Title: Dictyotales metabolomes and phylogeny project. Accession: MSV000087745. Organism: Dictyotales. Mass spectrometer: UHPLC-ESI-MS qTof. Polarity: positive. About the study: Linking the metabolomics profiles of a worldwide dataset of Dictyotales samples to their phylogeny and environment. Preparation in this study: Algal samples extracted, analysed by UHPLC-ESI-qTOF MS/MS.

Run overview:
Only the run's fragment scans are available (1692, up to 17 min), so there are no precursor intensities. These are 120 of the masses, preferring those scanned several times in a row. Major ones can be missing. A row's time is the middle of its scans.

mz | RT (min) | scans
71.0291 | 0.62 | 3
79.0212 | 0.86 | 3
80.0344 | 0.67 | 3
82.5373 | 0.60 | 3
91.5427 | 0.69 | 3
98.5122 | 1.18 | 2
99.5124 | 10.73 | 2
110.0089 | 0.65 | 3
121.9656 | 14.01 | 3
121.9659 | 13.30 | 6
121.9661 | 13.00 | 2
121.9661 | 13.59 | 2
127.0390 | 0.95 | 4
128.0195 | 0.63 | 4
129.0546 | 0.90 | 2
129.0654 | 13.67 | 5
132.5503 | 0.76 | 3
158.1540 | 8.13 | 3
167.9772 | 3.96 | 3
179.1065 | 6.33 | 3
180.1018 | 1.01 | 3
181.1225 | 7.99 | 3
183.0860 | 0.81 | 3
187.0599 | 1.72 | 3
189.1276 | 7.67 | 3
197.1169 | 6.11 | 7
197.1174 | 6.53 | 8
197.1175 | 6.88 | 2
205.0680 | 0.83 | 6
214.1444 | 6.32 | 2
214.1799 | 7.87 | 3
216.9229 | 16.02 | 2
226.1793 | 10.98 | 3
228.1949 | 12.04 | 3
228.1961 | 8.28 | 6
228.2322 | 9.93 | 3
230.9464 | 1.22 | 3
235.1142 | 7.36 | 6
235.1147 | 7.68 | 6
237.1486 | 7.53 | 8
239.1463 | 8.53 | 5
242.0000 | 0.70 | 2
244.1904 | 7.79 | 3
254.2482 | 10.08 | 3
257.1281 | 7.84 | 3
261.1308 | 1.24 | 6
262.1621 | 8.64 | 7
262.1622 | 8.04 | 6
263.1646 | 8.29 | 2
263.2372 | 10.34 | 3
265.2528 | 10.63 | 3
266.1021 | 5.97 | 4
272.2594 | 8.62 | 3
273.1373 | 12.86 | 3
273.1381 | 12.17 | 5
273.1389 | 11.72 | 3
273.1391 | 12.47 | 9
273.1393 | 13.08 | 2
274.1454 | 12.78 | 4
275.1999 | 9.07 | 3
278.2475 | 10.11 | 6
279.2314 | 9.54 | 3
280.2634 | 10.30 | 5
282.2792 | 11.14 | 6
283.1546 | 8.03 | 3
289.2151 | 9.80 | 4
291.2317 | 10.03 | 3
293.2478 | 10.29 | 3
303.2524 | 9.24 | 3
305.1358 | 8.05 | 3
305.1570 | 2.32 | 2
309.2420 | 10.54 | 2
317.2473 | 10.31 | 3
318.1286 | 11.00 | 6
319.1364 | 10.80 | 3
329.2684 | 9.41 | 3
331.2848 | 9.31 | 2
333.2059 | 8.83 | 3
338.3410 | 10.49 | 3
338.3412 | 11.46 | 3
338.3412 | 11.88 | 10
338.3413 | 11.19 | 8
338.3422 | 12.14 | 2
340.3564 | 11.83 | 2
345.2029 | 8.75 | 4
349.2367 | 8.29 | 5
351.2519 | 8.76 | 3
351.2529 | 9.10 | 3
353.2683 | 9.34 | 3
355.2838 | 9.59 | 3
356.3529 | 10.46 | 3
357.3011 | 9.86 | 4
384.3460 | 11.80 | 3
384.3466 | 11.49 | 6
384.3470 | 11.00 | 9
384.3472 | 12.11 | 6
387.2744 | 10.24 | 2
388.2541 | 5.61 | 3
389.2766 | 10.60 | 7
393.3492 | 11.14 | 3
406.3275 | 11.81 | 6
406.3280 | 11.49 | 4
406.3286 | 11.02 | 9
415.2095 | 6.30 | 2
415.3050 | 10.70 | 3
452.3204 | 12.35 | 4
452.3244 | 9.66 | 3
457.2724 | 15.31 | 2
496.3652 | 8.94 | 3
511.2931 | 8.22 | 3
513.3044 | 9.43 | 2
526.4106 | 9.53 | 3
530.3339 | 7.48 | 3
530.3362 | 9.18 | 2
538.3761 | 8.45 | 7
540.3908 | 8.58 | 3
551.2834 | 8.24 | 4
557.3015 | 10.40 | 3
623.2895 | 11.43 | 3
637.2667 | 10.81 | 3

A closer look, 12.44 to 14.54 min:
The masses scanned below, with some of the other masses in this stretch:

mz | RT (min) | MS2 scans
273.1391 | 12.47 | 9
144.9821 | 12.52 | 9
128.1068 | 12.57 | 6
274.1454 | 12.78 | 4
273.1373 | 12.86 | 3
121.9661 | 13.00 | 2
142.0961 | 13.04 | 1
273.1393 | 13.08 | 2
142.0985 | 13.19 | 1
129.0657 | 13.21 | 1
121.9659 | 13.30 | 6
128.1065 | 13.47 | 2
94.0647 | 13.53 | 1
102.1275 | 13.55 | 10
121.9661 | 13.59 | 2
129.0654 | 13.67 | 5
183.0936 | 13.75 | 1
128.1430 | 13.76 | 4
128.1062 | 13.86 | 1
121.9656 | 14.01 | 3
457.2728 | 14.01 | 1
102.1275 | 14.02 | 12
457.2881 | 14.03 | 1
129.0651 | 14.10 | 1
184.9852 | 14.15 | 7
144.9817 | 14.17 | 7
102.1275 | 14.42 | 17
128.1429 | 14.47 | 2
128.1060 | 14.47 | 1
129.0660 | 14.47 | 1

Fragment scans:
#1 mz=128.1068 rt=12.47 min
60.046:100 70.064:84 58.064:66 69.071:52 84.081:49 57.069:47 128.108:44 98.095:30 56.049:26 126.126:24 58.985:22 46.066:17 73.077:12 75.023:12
Likely formula C7H13NO ([M+H]+, ion C7H14NO+).
Peak assignments:
  128.108 precursor
  84.081 C5H10N+ (loss of C2H4O)
  70.064 C4H8N+ (loss of C3H6O)
  58.064 C3H8N+ (loss of C4H6O)
  57.069 C4H9+ (loss of C3H5NO)
  56.049 C3H6N+ (loss of C4H8O)
  46.066 C2H8N+ (loss of C5H6O)

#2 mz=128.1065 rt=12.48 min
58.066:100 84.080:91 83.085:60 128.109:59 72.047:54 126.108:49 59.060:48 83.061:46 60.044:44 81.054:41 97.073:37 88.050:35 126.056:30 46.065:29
Ion formula probably C7H14NO+.

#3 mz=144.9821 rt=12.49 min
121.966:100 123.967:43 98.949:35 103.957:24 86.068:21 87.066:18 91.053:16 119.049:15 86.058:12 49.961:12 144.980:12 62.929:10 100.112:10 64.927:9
Likely inorganic or metal-containing ion.

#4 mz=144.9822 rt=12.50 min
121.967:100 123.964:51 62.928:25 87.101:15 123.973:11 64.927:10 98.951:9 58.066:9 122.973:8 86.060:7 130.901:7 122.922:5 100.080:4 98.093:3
Likely inorganic or metal-containing ion.

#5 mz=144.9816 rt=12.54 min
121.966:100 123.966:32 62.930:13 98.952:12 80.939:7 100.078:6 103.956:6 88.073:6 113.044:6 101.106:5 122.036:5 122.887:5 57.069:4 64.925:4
Likely inorganic or metal-containing ion.

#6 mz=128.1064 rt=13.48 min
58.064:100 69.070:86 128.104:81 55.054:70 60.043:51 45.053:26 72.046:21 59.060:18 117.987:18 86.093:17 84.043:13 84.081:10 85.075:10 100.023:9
Ion formula C7H14NO+; adduct and structure open. This scan alone may not settle the call.

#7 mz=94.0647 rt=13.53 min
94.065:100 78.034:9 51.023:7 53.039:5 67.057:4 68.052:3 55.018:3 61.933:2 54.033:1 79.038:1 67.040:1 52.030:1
Ion formula C6H8N+; adduct and structure open. This scan alone may not settle the call.
Peak assignments:
  94.065 precursor
  78.034 C5H4N+ (loss of CH4)
  53.039 C4H5+ (loss of C2H3N)
  51.023 C4H3+ (loss of C2H5N)

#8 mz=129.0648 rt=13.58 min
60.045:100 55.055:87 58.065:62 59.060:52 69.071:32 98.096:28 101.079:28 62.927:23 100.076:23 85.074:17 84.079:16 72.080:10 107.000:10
Ion formula C5H9N2O2+; adduct and structure open. This scan alone may not settle the call.
Peak assignments:
  60.045 C2H6NO+ (loss of C3H3NO)
  59.060 C2H7N2+ (loss of C3H2O2)
  58.065 C3H8N+ (loss of C2HNO2)
  55.055 C4H7+ (loss of CH2N2O2)

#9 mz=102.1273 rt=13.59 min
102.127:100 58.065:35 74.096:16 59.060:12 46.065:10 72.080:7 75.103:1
[M+H]+ of C6H15N, probably Triethylamine, CCN(CC)CC. Class: Organonitrogen compounds.
Peak assignments:
  102.127 precursor
  74.096 C4H12N+ (loss of C2H4)
  72.080 C4H10N+ (loss of C2H6)
  58.065 C3H8N+ (loss of C3H8)
  46.065 C2H8N+ (loss of C4H8)
Ranked candidates for C6H15N [M+H]+:
  Triethylamine, CCN(CC)CC 82%
  none of these 18%

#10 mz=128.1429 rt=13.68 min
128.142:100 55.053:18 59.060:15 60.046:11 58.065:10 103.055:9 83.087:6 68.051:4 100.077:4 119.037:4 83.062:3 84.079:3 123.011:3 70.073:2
Ion formula C8H18N+; adduct and structure open. This scan alone may not settle the call.

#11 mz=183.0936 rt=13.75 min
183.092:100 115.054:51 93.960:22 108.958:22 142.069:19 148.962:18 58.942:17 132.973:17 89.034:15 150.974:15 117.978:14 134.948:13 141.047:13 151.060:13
Losses from the precursor: C3H6 to 141.047.

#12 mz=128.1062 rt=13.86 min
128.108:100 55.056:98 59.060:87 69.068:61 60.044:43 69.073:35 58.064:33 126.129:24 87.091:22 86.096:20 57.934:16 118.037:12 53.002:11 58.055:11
Ion formula probably C7H14NO+.

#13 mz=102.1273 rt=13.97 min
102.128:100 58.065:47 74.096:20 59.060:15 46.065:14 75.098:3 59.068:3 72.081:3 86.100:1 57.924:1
[M+H]+ of C6H15N, probably Triethylamine, CCN(CC)CC. Class: Organonitrogen compounds.
Peak assignments:
  102.128 precursor
  74.096 C4H12N+ (loss of C2H4)
  72.081 C4H10N+ (loss of C2H6)
  58.065 C3H8N+ (loss of C3H8)
  46.065 C2H8N+ (loss of C4H8)
Ranked candidates for C6H15N [M+H]+:
  Triethylamine, CCN(CC)CC 82%
  none of these 18%

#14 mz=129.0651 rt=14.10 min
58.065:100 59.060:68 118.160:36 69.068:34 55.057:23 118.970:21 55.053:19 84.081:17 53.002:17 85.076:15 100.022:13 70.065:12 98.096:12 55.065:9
Likely formula C5H8N2O2 ([M+H]+, ion C5H9N2O2+).
Peak assignments:
  85.076 C4H9N2+ (loss of CO2)
  70.065 C4H8N+ (loss of CHNO2)
  59.060 C2H7N2+ (loss of C3H2O2)
  58.065 C3H8N+ (loss of C2HNO2)
  53.002 C3HO+ (loss of C2H8N2O)
Ranked candidates for C5H8N2O2 [M+H]+:
  5,6-dihydro thymine, CC1CNC(=O)NC1=O 13%
  1-methyldiazinane-3,5-dione, CN1CC(=O)CC(=O)N1 5%
  5,5-Dimethylhydantoin, CC1(C)NC(=O)NC1=O 4%
  none of these 78%

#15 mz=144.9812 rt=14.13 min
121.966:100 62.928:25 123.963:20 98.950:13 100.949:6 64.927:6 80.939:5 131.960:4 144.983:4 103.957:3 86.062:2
Likely inorganic or metal-containing ion.

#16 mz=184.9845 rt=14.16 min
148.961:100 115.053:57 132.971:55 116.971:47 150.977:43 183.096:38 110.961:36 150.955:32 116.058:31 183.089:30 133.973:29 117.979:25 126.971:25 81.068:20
Likely inorganic or metal-containing ion.

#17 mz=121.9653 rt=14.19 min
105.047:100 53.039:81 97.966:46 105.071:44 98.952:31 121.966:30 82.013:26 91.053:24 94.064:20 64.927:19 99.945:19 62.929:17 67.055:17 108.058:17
Unassigned.

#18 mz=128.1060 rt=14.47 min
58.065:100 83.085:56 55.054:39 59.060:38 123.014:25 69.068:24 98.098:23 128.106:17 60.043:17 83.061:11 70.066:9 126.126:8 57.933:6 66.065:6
Likely formula C7H13NO ([M+H]+, ion C7H14NO+). This scan alone may not settle the call.
Peak assignments:
  128.106 precursor
  83.085 C6H11+ (loss of CH3NO)
  70.066 C4H8N+ (loss of C3H6O)
  58.065 C3H8N+ (loss of C4H6O)
  55.054 C4H7+ (loss of C3H7NO)

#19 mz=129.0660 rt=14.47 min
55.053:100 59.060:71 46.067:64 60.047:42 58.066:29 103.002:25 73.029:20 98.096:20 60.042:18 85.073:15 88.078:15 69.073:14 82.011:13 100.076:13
Likely formula C5H8N2O2 ([M+H]+, ion C5H9N2O2+).

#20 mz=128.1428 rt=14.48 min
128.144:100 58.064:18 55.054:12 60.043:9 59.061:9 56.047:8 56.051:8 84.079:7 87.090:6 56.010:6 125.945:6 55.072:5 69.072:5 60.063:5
Likely formula C8H17N ([M+H]+, ion C8H18N+).

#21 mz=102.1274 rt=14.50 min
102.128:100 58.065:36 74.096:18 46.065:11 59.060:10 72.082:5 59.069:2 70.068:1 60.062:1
[M+H]+ of C6H15N, probably Triethylamine, CCN(CC)CC. Class: Organonitrogen compounds.
Peak assignments:
  102.128 precursor
  74.096 C4H12N+ (loss of C2H4)
  58.065 C3H8N+ (loss of C3H8)
  46.065 C2H8N+ (loss of C4H8)
Ranked candidates for C6H15N [M+H]+:
  Triethylamine, CCN(CC)CC 82%
  none of these 18%

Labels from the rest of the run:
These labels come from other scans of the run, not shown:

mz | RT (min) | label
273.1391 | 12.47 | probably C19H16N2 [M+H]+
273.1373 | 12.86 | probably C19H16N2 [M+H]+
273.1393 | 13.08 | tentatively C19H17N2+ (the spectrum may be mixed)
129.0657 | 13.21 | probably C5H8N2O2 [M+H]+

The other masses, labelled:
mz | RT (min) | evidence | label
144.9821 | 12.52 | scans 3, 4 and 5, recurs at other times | probably an inorganic or metal-containing ion (perhaps background, or a peak's tail)
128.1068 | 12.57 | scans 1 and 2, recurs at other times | probably C7H13NO [M+H]+ (perhaps background, or a peak's tail)
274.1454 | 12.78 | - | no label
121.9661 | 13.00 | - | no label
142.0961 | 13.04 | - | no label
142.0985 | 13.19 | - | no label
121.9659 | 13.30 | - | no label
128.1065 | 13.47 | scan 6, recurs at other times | probably C7H14NO+ (perhaps background, or a peak's tail)
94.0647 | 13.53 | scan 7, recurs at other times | probably C6H8N+ (perhaps background, or a peak's tail)
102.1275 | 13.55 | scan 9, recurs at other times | likely Triethylamine, C6H15N [M+H]+, usually a lab contaminant (perhaps background, or a peak's tail)
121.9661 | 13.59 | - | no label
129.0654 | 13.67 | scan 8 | probably C5H9N2O2+
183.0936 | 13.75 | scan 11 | no label
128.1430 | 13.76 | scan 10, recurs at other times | probably C8H18N+ (perhaps background, or a peak's tail)
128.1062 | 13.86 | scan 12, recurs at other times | tentatively C7H14NO+ (perhaps background, or a peak's tail)
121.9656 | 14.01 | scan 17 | no label
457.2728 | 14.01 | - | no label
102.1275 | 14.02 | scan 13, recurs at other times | likely Triethylamine, C6H15N [M+H]+, usually a lab contaminant (perhaps background, or a peak's tail)
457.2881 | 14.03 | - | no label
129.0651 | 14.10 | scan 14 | probably C5H8N2O2 [M+H]+
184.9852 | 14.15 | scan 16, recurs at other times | probably an inorganic or metal-containing ion (perhaps background, or a peak's tail)
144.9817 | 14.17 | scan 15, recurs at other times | probably an inorganic or metal-containing ion (perhaps background, or a peak's tail)
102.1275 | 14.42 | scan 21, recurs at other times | likely Triethylamine, C6H15N [M+H]+, usually a lab contaminant (perhaps background, or a peak's tail)
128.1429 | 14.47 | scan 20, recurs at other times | probably C8H17N [M+H]+ (perhaps background, or a peak's tail)
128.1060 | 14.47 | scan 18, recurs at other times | probably C7H13NO [M+H]+ (perhaps background, or a peak's tail)
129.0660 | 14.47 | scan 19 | probably C5H8N2O2 [M+H]+